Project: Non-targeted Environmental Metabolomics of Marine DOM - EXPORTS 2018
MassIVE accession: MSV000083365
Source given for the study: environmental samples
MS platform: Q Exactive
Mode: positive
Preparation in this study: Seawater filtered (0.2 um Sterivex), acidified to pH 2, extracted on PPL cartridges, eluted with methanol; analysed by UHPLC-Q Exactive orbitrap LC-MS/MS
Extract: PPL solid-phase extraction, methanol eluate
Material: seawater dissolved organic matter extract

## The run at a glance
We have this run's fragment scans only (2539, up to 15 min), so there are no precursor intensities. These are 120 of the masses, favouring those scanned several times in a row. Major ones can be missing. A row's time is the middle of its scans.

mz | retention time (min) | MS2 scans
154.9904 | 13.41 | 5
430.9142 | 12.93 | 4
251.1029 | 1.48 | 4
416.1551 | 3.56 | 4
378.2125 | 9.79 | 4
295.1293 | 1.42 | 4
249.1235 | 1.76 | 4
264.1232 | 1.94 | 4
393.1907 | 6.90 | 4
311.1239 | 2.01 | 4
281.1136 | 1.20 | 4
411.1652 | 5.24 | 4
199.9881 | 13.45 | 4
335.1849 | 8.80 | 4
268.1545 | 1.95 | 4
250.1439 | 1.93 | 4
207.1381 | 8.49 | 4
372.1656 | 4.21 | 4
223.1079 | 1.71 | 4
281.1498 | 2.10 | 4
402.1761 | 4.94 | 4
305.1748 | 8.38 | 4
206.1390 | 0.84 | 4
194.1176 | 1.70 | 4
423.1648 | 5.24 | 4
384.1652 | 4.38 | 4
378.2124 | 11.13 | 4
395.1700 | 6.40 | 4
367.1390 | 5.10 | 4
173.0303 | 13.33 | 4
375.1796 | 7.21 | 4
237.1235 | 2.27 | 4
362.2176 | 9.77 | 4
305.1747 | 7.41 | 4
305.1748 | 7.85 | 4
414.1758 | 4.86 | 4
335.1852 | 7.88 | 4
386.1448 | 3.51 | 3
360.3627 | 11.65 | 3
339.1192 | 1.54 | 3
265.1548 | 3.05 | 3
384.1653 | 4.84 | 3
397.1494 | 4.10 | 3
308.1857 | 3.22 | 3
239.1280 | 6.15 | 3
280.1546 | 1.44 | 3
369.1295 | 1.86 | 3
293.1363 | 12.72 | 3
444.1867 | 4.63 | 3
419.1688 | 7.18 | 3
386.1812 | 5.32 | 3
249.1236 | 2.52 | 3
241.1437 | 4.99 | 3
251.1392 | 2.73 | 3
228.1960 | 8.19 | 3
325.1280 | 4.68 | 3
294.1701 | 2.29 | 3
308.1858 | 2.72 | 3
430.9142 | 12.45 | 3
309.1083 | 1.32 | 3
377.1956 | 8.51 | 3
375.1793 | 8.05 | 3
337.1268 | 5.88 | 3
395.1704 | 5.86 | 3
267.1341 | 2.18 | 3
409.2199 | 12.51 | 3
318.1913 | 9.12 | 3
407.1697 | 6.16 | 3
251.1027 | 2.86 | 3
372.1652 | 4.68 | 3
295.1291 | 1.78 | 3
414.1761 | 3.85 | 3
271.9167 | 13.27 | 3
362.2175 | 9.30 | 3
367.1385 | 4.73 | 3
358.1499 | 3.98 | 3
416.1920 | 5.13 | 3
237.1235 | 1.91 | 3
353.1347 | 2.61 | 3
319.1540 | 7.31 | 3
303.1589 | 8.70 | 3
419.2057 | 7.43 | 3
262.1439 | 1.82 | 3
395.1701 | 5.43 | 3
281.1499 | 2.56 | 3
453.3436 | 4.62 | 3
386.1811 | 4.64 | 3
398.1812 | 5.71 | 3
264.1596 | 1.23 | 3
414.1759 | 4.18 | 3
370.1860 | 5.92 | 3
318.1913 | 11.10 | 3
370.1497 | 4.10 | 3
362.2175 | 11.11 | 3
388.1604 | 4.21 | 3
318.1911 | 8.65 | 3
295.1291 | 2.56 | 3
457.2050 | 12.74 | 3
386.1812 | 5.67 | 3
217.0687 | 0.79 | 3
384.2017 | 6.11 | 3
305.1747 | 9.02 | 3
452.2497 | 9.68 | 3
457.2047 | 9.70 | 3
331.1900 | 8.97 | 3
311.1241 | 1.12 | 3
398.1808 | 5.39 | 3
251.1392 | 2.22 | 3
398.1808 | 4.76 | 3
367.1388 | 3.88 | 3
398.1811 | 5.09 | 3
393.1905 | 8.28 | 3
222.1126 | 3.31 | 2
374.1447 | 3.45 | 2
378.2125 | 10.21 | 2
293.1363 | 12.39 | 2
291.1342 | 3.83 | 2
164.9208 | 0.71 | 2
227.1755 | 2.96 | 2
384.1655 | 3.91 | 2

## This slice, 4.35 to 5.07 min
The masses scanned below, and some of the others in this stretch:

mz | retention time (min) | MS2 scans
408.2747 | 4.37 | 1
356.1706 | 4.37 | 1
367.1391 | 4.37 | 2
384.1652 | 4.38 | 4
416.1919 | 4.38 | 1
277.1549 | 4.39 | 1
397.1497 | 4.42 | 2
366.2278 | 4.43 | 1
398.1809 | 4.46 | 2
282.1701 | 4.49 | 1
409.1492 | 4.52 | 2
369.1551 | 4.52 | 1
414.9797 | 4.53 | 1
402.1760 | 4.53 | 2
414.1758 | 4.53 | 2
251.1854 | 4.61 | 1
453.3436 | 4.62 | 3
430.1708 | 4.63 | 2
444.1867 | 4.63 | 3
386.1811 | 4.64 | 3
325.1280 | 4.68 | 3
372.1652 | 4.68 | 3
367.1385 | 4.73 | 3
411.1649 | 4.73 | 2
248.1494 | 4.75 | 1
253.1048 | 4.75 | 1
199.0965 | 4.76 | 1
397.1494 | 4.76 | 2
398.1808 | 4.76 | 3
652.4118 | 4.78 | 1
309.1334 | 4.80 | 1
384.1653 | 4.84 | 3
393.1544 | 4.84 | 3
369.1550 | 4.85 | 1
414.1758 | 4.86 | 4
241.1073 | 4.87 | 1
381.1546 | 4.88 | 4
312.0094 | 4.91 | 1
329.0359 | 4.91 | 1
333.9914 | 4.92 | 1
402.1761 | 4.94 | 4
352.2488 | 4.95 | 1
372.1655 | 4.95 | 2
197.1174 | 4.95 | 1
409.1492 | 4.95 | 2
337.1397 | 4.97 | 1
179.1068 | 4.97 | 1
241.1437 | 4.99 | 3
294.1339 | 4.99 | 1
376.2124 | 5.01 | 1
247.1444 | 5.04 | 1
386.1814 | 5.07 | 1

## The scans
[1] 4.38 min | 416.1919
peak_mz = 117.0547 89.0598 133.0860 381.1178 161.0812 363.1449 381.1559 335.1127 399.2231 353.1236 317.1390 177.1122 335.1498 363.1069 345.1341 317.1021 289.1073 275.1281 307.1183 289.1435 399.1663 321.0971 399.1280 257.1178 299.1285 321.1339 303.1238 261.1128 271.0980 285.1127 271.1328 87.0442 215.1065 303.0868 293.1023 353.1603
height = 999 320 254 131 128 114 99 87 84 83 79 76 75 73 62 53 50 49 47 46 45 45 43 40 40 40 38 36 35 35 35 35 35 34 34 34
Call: Ion formula probably C19H30NO9+.
Assigned peaks:
- 89.0598 C4H9O2+
- 117.0547 C5H9O3+
- 133.0860 C6H13O3+
- 161.0812 C7H13O4+
- 177.1122 C8H17O4+
- 257.1178 C16H17O3+
- 275.1281 C16H19O4+
- 289.1073 C16H17O5+
- 289.1435 C17H21O4+
- 299.1285 C18H19O4+
- 307.1183 C16H19O6+
- 317.1021 C17H17O6+
- 317.1390 C18H21O5+
- 321.0971 C16H17O7+
- 335.1127 C17H19O7+
- 335.1498 C18H23O6+
- 345.1341 C19H21O6+
- 353.1236 C17H21O8+
- 363.1449 C19H23O7+ loss of 2 H2O + NH3
- 399.1663 C19H27O9+ loss of NH3
Candidates for C19H26O9 [M+NH4]+, with the chance of each:
- COC(=O)COCCOCCOCCOCCOC(=O)C(=O)c1ccccc1: 0.31
- something else: 0.69

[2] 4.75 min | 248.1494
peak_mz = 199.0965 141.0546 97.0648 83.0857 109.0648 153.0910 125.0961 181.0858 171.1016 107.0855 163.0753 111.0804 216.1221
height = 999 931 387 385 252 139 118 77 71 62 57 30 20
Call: Likely formula C11H18O5 ([M+NH4]+, ion C11H22NO5+).
Assigned peaks:
- 83.0857 C6H11+
- 97.0648 C6H9O+
- 107.0855 C8H11+
- 109.0648 C7H9O+
- 125.0961 C8H13O+
- 153.0910 C9H13O2+
- 163.0753 C10H11O2+
- 171.1016 C9H15O3+ loss of C2H7NO2
- 181.0858 C10H13O3+
- 199.0965 C10H15O4+

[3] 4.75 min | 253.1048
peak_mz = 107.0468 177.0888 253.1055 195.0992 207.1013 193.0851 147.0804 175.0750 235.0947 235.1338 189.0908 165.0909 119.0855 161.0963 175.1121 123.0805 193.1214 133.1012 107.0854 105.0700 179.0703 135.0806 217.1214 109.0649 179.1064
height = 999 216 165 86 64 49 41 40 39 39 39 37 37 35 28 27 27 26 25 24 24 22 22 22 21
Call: Elutes with scan 2, and the two masses fit one molecule, C11H18O5, as [M+NH4]+ there and [M+Na]+ here. The ion is then C11H18NaO5+.
Assigned peaks:
- 107.0468 C5H8NaO+
- 147.0804 C10H11O+
- 177.0888 C9H14NaO2+ loss of C2H4O3
- 193.0851 C11H13O3+
- 195.0992 C9H16NaO3+ loss of C2H2O2
- 253.1055 precursor

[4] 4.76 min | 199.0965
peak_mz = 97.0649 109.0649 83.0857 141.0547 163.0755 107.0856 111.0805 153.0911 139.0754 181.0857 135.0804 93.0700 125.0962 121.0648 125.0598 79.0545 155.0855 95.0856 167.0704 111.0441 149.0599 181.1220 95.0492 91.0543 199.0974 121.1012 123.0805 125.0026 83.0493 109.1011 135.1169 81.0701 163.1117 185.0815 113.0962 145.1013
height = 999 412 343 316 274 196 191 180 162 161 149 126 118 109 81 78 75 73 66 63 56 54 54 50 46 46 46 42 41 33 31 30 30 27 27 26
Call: The ion is C10H15O4+.
Assigned peaks:
- 79.0545 C6H7+
- 83.0493 C5H7O+
- 83.0857 C6H11+
- 91.0543 C7H7+
- 93.0700 C7H9+
- 95.0492 C6H7O+
- 95.0856 C7H11+
- 97.0649 C6H9O+
- 107.0856 C8H11+ loss of C2H4O4
- 109.0649 C7H9O+ loss of C3H6O3
- 111.0441 C6H7O2+ loss of C4H8O2
- 111.0805 C7H11O+ loss of C3H4O3
- 121.0648 C8H9O+ loss of C2H6O3
- 121.1012 C9H13+ loss of CH2O4
- 125.0598 C7H9O2+ loss of C3H6O2
- 125.0962 C8H13O+ loss of C2H2O3
- 135.0804 C9H11O+ loss of CH2O2 + H2O
- 139.0754 C8H11O2+ loss of C2H4O2
- 141.0547 C7H9O3+ loss of C3H6O
- 149.0599 C9H9O2+
- 153.0911 C9H13O2+ loss of CH2O2
- 163.0755 C10H11O2+ loss of 2 H2O
- 167.0704 C9H11O3+ loss of CH4O
- 181.0857 C10H13O3+ loss of H2O
- 199.0974 precursor

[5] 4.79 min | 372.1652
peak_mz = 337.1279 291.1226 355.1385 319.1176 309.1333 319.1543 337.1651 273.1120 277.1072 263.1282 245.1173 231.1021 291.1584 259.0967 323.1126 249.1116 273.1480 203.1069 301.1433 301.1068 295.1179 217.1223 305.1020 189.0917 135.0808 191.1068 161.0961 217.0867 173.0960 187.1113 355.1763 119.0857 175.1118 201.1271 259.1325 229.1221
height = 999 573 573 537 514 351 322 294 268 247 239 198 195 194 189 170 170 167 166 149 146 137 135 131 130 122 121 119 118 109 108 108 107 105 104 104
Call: Likely formula C17H22O8 ([M+NH4]+, ion C17H26NO8+).
Assigned peaks:
- 119.0857 C9H11+
- 135.0808 C9H11O+
- 161.0961 C11H13O+
- 173.0960 C12H13O+
- 175.1118 C12H15O+
- 187.1113 C13H15O+
- 189.0917 C12H13O2+
- 191.1068 C12H15O2+
- 201.1271 C14H17O+
- 203.1069 C13H15O2+
- 217.1223 C14H17O2+
- 229.1221 C15H17O2+
- 231.1021 C14H15O3+
- 245.1173 C15H17O3+
- 249.1116 C14H17O4+
- 259.0967 C15H15O4+
- 259.1325 C16H19O3+
- 263.1282 C15H19O4+
- 273.1120 C16H17O4+
- 277.1072 C15H17O5+
- 291.1226 C16H19O5+
- 295.1179 C15H19O6+ loss of C2H7NO2
- 301.1068 C17H17O5+
- 305.1020 C16H17O6+
- 309.1333 C16H21O6+ loss of CH5NO2
- 319.1176 C17H19O6+ loss of 2 H2O + NH3
- 323.1126 C16H19O7+
- 337.1279 C17H21O7+ loss of H2O + NH3
- 355.1385 C17H23O8+ loss of NH3

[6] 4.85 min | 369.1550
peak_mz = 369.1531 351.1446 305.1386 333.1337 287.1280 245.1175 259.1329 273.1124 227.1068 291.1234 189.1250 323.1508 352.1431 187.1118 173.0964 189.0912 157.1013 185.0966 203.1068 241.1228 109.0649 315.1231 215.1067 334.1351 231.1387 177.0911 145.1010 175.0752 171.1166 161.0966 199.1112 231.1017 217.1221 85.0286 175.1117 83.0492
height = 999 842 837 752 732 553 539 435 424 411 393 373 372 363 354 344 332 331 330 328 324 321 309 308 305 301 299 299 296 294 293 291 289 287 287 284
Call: Likely formula C18H24O8 ([M+H]+, ion C18H25O8+).
Assigned peaks:
- 83.0492 C5H7O+
- 85.0286 C4H5O2+
- 109.0649 C7H9O+
- 145.1010 C11H13+
- 157.1013 C12H13+
- 161.0966 C11H13O+
- 171.1166 C13H15+
- 173.0964 C12H13O+
- 175.0752 C11H11O2+
- 175.1117 C12H15O+
- 177.0911 C11H13O2+
- 185.0966 C13H13O+
- 187.1118 C13H15O+
- 189.0912 C12H13O2+
- 199.1112 C14H15O+
- 203.1068 C13H15O2+
- 215.1067 C14H15O2+
- 217.1221 C14H17O2+
- 227.1068 C15H15O2+
- 231.1017 C14H15O3+
- 231.1387 C15H19O2+
- 241.1228 C16H17O2+
- 245.1175 C15H17O3+
- 259.1329 C16H19O3+
- 273.1124 C16H17O4+
- 287.1280 C17H19O4+
- 291.1234 C16H19O5+ loss of C2H6O3
- 305.1386 C17H21O5+ loss of CH2O2 + H2O
- 315.1231 C18H19O5+ loss of 3 H2O
- 333.1337 C18H21O6+ loss of 2 H2O
- 351.1446 C18H23O7+ loss of H2O
- 369.1531 precursor

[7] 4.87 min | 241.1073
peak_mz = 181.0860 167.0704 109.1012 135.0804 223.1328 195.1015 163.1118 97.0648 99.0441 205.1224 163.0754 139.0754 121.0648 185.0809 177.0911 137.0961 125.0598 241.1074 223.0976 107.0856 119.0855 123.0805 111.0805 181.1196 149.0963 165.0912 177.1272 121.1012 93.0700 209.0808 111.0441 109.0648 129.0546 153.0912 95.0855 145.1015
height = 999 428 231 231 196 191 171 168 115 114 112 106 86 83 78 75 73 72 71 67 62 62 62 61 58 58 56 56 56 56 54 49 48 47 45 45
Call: Likely formula C12H16O5 ([M+H]+, ion C12H17O5+).
Assigned peaks:
- 93.0700 C7H9+
- 95.0855 C7H11+
- 97.0648 C6H9O+
- 99.0441 C5H7O2+
- 107.0856 C8H11+
- 109.0648 C7H9O+
- 109.1012 C8H13+
- 111.0441 C6H7O2+
- 111.0805 C7H11O+
- 119.0855 C9H11+
- 121.0648 C8H9O+
- 121.1012 C9H13+
- 125.0598 C7H9O2+
- 129.0546 C6H9O3+
- 135.0804 C9H11O+
- 137.0961 C9H13O+
- 139.0754 C8H11O2+
- 145.1015 C11H13+ loss of CH4O5
- 149.0963 C10H13O+ loss of C2H4O4
- 153.0912 C9H13O2+ loss of C3H4O3
- 163.0754 C10H11O2+ loss of C2H6O3
- 163.1118 C11H15O+ loss of CH2O4
- 165.0912 C10H13O2+ loss of C2H4O3
- 167.0704 C9H11O3+ loss of C3H6O2
- 177.0911 C11H13O2+ loss of CH2O2 + H2O
- 181.0860 C10H13O3+ loss of C2H4O2
- 185.0809 C9H13O4+ loss of C3H4O
- 195.1015 C11H15O3+ loss of CH2O2
- 209.0808 C11H13O4+ loss of CH4O
- 241.1074 precursor

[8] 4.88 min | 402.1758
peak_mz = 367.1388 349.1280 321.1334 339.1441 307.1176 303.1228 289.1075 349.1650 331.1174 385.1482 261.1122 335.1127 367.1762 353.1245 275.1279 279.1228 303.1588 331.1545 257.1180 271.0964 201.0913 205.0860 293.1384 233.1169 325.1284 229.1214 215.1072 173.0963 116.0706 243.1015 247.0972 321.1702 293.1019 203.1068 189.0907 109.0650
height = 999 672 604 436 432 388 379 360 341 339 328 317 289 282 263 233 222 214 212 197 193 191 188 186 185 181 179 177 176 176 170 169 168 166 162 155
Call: Likely formula C18H24O9 ([M+NH4]+, ion C18H28NO9+).
Assigned peaks:
- 109.0650 C7H9O+
- 173.0963 C12H13O+
- 189.0907 C12H13O2+
- 201.0913 C13H13O2+
- 203.1068 C13H15O2+
- 205.0860 C12H13O3+
- 215.1072 C14H15O2+
- 229.1214 C15H17O2+
- 233.1169 C14H17O3+
- 243.1015 C15H15O3+
- 257.1180 C16H17O3+
- 261.1122 C15H17O4+
- 271.0964 C16H15O4+
- 275.1279 C16H19O4+
- 279.1228 C15H19O5+
- 289.1075 C16H17O5+
- 293.1019 C15H17O6+
- 293.1384 C16H21O5+
- 303.1228 C17H19O5+
- 307.1176 C16H19O6+
- 321.1334 C17H21O6+
- 325.1284 C16H21O7+ loss of C2H7NO2
- 331.1174 C18H19O6+
- 335.1127 C17H19O7+
- 339.1441 C17H23O7+ loss of CH5NO2
- 349.1280 C18H21O7+ loss of 2 H2O + NH3
- 367.1388 C18H23O8+ loss of H2O + NH3

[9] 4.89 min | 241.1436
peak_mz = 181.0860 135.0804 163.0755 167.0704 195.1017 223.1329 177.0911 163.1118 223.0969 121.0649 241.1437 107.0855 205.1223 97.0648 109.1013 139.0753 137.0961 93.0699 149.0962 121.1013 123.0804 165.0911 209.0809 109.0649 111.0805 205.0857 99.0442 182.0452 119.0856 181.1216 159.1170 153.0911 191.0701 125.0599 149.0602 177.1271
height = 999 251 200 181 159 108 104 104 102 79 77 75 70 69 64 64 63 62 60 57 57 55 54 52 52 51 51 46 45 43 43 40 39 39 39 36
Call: Likely formula C13H20O4 ([M+H]+, ion C13H21O4+).
Assigned peaks:
- 93.0699 C7H9+
- 97.0648 C6H9O+
- 99.0442 C5H7O2+
- 107.0855 C8H11+
- 109.0649 C7H9O+
- 109.1013 C8H13+
- 111.0805 C7H11O+
- 119.0856 C9H11+
- 121.0649 C8H9O+
- 121.1013 C9H13+
- 135.0804 C9H11O+
- 137.0961 C9H13O+
- 139.0753 C8H11O2+
- 149.0962 C10H13O+ loss of C3H8O3
- 159.1170 C12H15+
- 163.0755 C10H11O2+
- 163.1118 C11H15O+ loss of C2H6O3
- 165.0911 C10H13O2+ loss of C3H8O2
- 167.0704 C9H11O3+ loss of C4H10O
- 177.0911 C11H13O2+
- 181.0860 C10H13O3+ loss of C3H8O
- 181.1216 C11H17O2+ loss of C2H4O2
- 195.1017 C11H15O3+ loss of C2H6O
- 205.1223 C13H17O2+ loss of 2 H2O
- 223.1329 C13H19O3+ loss of H2O
- 241.1437 precursor

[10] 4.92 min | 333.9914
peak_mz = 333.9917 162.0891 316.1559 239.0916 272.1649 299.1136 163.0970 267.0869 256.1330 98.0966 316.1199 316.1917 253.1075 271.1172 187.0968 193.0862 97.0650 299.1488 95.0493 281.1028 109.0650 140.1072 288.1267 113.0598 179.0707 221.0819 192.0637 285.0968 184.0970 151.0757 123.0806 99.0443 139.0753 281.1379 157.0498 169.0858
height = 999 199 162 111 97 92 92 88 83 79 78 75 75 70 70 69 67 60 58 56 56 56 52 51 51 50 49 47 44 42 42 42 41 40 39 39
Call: Fragments with one fitting formula: 113.0598 C6H9O2+, 109.0650 C7H9O+, 99.0443 C5H7O2+, 98.0966 C6H12N+, 97.0650 C6H9O+, 95.0493 C6H7O+.

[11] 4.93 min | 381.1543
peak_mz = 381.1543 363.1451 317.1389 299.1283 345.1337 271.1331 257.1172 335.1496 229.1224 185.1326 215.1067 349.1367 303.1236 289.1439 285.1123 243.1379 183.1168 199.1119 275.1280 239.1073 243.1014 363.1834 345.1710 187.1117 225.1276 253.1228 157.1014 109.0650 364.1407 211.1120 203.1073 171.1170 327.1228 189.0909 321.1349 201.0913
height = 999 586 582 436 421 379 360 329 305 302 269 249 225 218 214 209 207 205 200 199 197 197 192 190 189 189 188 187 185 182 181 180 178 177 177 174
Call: The ion is C19H25O8+.
Assigned peaks:
- 109.0650 C7H9O+
- 157.1014 C12H13+
- 171.1170 C13H15+
- 183.1168 C14H15+
- 185.1326 C14H17+
- 187.1117 C13H15O+
- 189.0909 C12H13O2+
- 199.1119 C14H15O+
- 201.0913 C13H13O2+
- 203.1073 C13H15O2+
- 211.1120 C15H15O+
- 215.1067 C14H15O2+
- 225.1276 C16H17O+
- 229.1224 C15H17O2+
- 239.1073 C16H15O2+
- 243.1014 C15H15O3+
- 243.1379 C16H19O2+
- 253.1228 C17H17O2+
- 257.1172 C16H17O3+
- 271.1331 C17H19O3+
- 275.1280 C16H19O4+
- 285.1123 C17H17O4+
- 289.1439 C17H21O4+ loss of C2H4O4
- 299.1283 C18H19O4+
- 303.1236 C17H19O5+ loss of C2H6O3
- 317.1389 C18H21O5+ loss of CH2O2 + H2O
- 327.1228 C19H19O5+ loss of 3 H2O
- 335.1496 C18H23O6+ loss of CH2O2
- 345.1337 C19H21O6+ loss of 2 H2O
- 363.1451 C19H23O7+ loss of H2O
- 381.1543 precursor

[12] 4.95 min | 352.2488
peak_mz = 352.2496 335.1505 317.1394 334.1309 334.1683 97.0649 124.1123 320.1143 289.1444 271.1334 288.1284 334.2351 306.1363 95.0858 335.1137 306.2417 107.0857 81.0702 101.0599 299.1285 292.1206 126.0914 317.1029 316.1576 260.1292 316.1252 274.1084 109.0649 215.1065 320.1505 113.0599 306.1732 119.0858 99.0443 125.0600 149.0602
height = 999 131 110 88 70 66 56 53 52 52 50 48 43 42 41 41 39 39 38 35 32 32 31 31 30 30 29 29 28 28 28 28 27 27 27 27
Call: Ion formula probably C20H34NO4+.

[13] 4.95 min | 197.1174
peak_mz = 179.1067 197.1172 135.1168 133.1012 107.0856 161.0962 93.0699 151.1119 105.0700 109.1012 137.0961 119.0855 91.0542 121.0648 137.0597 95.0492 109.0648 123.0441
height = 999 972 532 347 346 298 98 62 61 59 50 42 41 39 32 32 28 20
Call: Putatively Loliolide (C11H16O3, [M+H]+): C1=C2C(C)(C)CC(O)CC2(C)OC1=O.
Assigned peaks:
- 91.0542 C7H7+
- 93.0699 C7H9+
- 95.0492 C6H7O+
- 105.0700 C8H9+ loss of C3H8O3
- 107.0856 C8H11+ loss of C3H6O3
- 109.0648 C7H9O+ loss of C4H8O2
- 109.1012 C8H13+ loss of C3H4O3
- 119.0855 C9H11+ loss of C2H6O3
- 121.0648 C8H9O+ loss of C3H8O2
- 123.0441 C7H7O2+ loss of C4H10O
- 133.1012 C10H13+ loss of CH2O2 + H2O
- 135.1168 C10H15+ loss of CH2O3
- 137.0597 C8H9O2+ loss of C3H8O
- 137.0961 C9H13O+ loss of C2H4O2
- 151.1119 C10H15O+ loss of CH2O2
- 161.0962 C11H13O+ loss of 2 H2O
- 179.1067 C11H15O2+ loss of H2O
- 197.1172 precursor

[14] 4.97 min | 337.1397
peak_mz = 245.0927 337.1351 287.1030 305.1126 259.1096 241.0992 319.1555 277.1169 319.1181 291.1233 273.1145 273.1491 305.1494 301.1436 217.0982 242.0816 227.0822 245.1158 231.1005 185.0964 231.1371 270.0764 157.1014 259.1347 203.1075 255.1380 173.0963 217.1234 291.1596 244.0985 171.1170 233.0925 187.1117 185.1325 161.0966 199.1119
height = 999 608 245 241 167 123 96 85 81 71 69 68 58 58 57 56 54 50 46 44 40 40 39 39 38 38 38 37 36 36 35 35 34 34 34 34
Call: Neutral losses: CH4O to 305.1126. Candidate ion formulas, none certain: C16H21N2O6+, score 0.33.

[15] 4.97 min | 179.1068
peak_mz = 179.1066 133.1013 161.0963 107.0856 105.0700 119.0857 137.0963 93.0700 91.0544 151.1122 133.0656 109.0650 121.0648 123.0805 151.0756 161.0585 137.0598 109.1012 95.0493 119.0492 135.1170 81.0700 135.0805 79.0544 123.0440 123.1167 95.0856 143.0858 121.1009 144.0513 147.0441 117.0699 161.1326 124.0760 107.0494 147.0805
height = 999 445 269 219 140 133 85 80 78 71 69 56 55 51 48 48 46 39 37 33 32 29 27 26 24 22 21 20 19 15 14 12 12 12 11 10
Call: Comes out with scan 13, and the two masses fit one molecule, C11H16O3, as [M+H]+ there and [M+H-H2O]+ here. So this ion is probably C11H15O2+.
Assigned peaks:
- 79.0544 C6H7+
- 81.0700 C6H9+ loss of C5H6O2
- 91.0544 C7H7+ loss of C4H8O2
- 93.0700 C7H9+ loss of C4H6O2
- 95.0493 C6H7O+ loss of C5H8O
- 95.0856 C7H11+ loss of C4H4O2
- 105.0700 C8H9+ loss of C3H6O2
- 107.0856 C8H11+ loss of C3H4O2
- 109.0650 C7H9O+ loss of C4H6O
- 109.1012 C8H13+ loss of C3H2O2
- 119.0492 C8H7O+ loss of C3H8O
- 119.0857 C9H11+ loss of C2H4O2
- 121.0648 C8H9O+ loss of C3H6O
- 121.1009 C9H13+ loss of C2H2O2
- 123.0440 C7H7O2+ loss of C4H8
- 123.1167 C9H15+ loss of C2O2
- 133.0656 C9H9O+ loss of C2H6O
- 133.1013 C10H13+ loss of CH2O2
- 135.0805 C9H11O+ loss of C2H4O
- 135.1170 C10H15+ loss of CO2
- 137.0598 C8H9O2+ loss of C3H6
- 137.0963 C9H13O+ loss of C2H2O
- 143.0858 C11H11+ loss of 2 H2O
- 151.0756 C9H11O2+ loss of C2H4
- 151.1122 C10H15O+ loss of CO
- 161.0963 C11H13O+ loss of H2O
- 179.1066 precursor

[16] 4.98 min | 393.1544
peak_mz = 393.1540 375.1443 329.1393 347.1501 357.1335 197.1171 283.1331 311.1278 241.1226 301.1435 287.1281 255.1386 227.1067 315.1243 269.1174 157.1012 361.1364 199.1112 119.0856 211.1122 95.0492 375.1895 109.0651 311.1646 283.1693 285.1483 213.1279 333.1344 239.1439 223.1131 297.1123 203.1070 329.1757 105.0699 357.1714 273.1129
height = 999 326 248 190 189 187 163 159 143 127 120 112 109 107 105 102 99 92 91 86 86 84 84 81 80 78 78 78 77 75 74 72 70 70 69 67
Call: The ion is C20H25O8+.
Assigned peaks:
- 95.0492 C6H7O+
- 105.0699 C8H9+
- 109.0651 C7H9O+
- 119.0856 C9H11+
- 157.1012 C12H13+
- 197.1171 C11H17O3+
- 199.1112 C14H15O+
- 203.1070 C13H15O2+
- 211.1122 C15H15O+
- 213.1279 C15H17O+
- 227.1067 C15H15O2+
- 239.1439 C17H19O+
- 241.1226 C16H17O2+
- 255.1386 C17H19O2+
- 269.1174 C17H17O3+
- 273.1129 C16H17O4+
- 283.1331 C18H19O3+
- 285.1483 C18H21O3+
- 287.1281 C17H19O4+
- 297.1123 C18H17O4+
- 301.1435 C18H21O4+ loss of C2H4O4
- 311.1278 C19H19O4+
- 329.1393 C19H21O5+ loss of CH2O2 + H2O
- 333.1344 C18H21O6+ loss of C2H4O2
- 347.1501 C19H23O6+ loss of CH2O2
- 357.1335 C20H21O6+ loss of 2 H2O
- 375.1443 C20H23O7+ loss of H2O
- 393.1540 precursor

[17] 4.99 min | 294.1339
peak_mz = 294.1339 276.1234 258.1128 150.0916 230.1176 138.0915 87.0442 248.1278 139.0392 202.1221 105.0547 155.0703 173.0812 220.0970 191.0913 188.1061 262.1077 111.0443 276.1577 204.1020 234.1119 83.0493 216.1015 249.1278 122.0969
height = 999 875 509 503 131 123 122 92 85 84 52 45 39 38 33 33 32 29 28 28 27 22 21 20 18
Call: Likely formula C15H19NO5 ([M+H]+, ion C15H20NO5+).
Assigned peaks:
- 87.0442 C4H7O2+
- 105.0547 C4H9O3+
- 138.0915 C8H12NO+
- 139.0392 C7H7O3+
- 150.0916 C9H12NO+
- 155.0703 C8H11O3+
- 173.0812 C8H13O4+
- 202.1221 C13H16NO+ loss of C2H4O4
- 220.0970 C12H14NO3+ loss of C3H6O2
- 230.1176 C14H16NO2+ loss of CH2O2 + H2O
- 248.1278 C14H18NO3+ loss of CH2O2
- 258.1128 C15H16NO3+ loss of 2 H2O
- 276.1234 C15H18NO4+ loss of H2O
- 294.1339 precursor

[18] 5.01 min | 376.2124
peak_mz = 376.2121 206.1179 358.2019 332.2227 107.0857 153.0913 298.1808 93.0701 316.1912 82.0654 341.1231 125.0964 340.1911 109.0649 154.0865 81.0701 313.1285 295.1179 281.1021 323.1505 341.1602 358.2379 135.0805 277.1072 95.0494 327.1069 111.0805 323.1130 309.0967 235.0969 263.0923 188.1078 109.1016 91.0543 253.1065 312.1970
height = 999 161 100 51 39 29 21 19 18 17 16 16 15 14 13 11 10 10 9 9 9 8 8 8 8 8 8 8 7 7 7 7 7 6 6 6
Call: Likely formula C21H29NO5 ([M+H]+, ion C21H30NO5+).
Assigned peaks:
- 81.0701 C6H9+
- 82.0654 C5H8N+
- 93.0701 C7H9+
- 95.0494 C6H7O+
- 107.0857 C8H11+
- 109.0649 C7H9O+
- 109.1016 C8H13+
- 111.0805 C7H11O+
- 125.0964 C8H13O+
- 135.0805 C9H11O+
- 153.0913 C9H13O2+
- 154.0865 C8H12NO2+
- 188.1078 C12H14NO+
- 206.1179 C12H16NO2+
- 235.0969 C13H15O4+
- 263.0923 C14H15O5+
- 277.1072 C15H17O5+ loss of C6H13N
- 298.1808 C19H24NO2+ loss of C2H6O3
- 316.1912 C19H26NO3+ loss of C2H4O2
- 332.2227 C20H30NO3+ loss of CO2
- 340.1911 C21H26NO3+ loss of 2 H2O
- 358.2019 C21H28NO4+ loss of H2O
- 376.2121 precursor

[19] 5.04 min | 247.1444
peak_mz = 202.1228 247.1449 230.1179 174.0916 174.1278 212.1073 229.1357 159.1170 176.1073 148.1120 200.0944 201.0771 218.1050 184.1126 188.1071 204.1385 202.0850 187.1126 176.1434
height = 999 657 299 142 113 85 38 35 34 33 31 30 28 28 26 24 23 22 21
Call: The ion is C14H19N2O2+.
Assigned peaks:
- 174.0916 C11H12NO+ loss of C3H7NO
- 174.1278 C12H16N+ loss of C2H3NO2
- 202.1228 C13H16NO+ loss of CH3NO
- 212.1073 C14H14NO+ loss of H2O + NH3
- 230.1179 C14H16NO2+ loss of NH3
- 247.1449 precursor

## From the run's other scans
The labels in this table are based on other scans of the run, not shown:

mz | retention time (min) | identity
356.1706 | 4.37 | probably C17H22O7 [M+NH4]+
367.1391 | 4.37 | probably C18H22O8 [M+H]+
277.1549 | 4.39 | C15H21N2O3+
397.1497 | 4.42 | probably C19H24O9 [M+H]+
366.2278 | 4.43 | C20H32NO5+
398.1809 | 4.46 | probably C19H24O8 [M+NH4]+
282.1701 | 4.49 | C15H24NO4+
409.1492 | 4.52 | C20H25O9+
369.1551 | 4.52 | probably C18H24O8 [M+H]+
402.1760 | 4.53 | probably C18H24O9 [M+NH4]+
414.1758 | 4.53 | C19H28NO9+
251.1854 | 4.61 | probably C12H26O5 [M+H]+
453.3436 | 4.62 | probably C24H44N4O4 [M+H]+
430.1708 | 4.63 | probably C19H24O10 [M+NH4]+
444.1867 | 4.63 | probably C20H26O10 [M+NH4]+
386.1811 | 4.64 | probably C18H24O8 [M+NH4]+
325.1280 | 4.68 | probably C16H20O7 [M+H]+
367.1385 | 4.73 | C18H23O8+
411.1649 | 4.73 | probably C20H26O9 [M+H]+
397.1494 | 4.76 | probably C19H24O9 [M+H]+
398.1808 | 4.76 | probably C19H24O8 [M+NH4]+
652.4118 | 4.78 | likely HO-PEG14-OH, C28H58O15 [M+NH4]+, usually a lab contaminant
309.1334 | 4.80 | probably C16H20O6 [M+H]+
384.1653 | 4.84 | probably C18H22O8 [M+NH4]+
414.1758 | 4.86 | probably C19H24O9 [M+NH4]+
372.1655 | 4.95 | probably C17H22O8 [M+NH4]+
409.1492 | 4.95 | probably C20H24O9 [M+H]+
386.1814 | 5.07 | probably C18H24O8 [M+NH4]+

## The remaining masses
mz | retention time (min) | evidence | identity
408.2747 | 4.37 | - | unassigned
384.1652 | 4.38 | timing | probably [M+NH4]+ of the molecule that gives 367.1391 (C18H22O8)
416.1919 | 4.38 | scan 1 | tentatively C19H30NO9+
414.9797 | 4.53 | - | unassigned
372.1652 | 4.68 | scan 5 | probably C17H22O8 [M+NH4]+
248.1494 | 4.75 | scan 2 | probably C11H18O5 [M+NH4]+
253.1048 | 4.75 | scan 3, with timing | probably [M+Na]+ of the molecule that gives 248.1494 (C11H18O5)
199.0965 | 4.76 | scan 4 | C10H15O4+
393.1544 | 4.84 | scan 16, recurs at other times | C20H25O8+ (perhaps background, or a peak's tail)
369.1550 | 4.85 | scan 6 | probably C18H24O8 [M+H]+
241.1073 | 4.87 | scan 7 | probably C12H16O5 [M+H]+
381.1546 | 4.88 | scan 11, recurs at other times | C19H25O8+ (perhaps background, or a peak's tail)
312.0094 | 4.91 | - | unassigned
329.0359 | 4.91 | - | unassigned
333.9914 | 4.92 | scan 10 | unassigned
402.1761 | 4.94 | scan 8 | probably C18H24O9 [M+NH4]+
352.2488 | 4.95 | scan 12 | tentatively C20H34NO4+
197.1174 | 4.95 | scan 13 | putatively Loliolide, C11H16O3 [M+H]+
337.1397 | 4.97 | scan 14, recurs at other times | unassigned (perhaps background, or a peak's tail)
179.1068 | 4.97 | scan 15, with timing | probably [M+H-H2O]+ of the molecule that gives 197.1174 (putatively Loliolide)
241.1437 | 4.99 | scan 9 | probably C13H20O4 [M+H]+
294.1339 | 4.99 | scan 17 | probably C15H19NO5 [M+H]+
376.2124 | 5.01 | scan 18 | probably C21H29NO5 [M+H]+
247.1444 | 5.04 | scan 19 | C14H19N2O2+

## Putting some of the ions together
- At 4.37 min, 2 masses probably come from one molecule, C18H22O8: 367.1391 [M+H]+ and 384.1652 [M+NH4]+.
- At 4.75 min, 2 masses probably come from one molecule, C11H18O5: 248.1494 [M+NH4]+ and 253.1048 [M+Na]+.
- At 4.95 min, 2 masses probably come from one molecule, putatively Loliolide (C11H16O3): 197.1174 [M+H]+ and 179.1068 [M+H-H2O]+.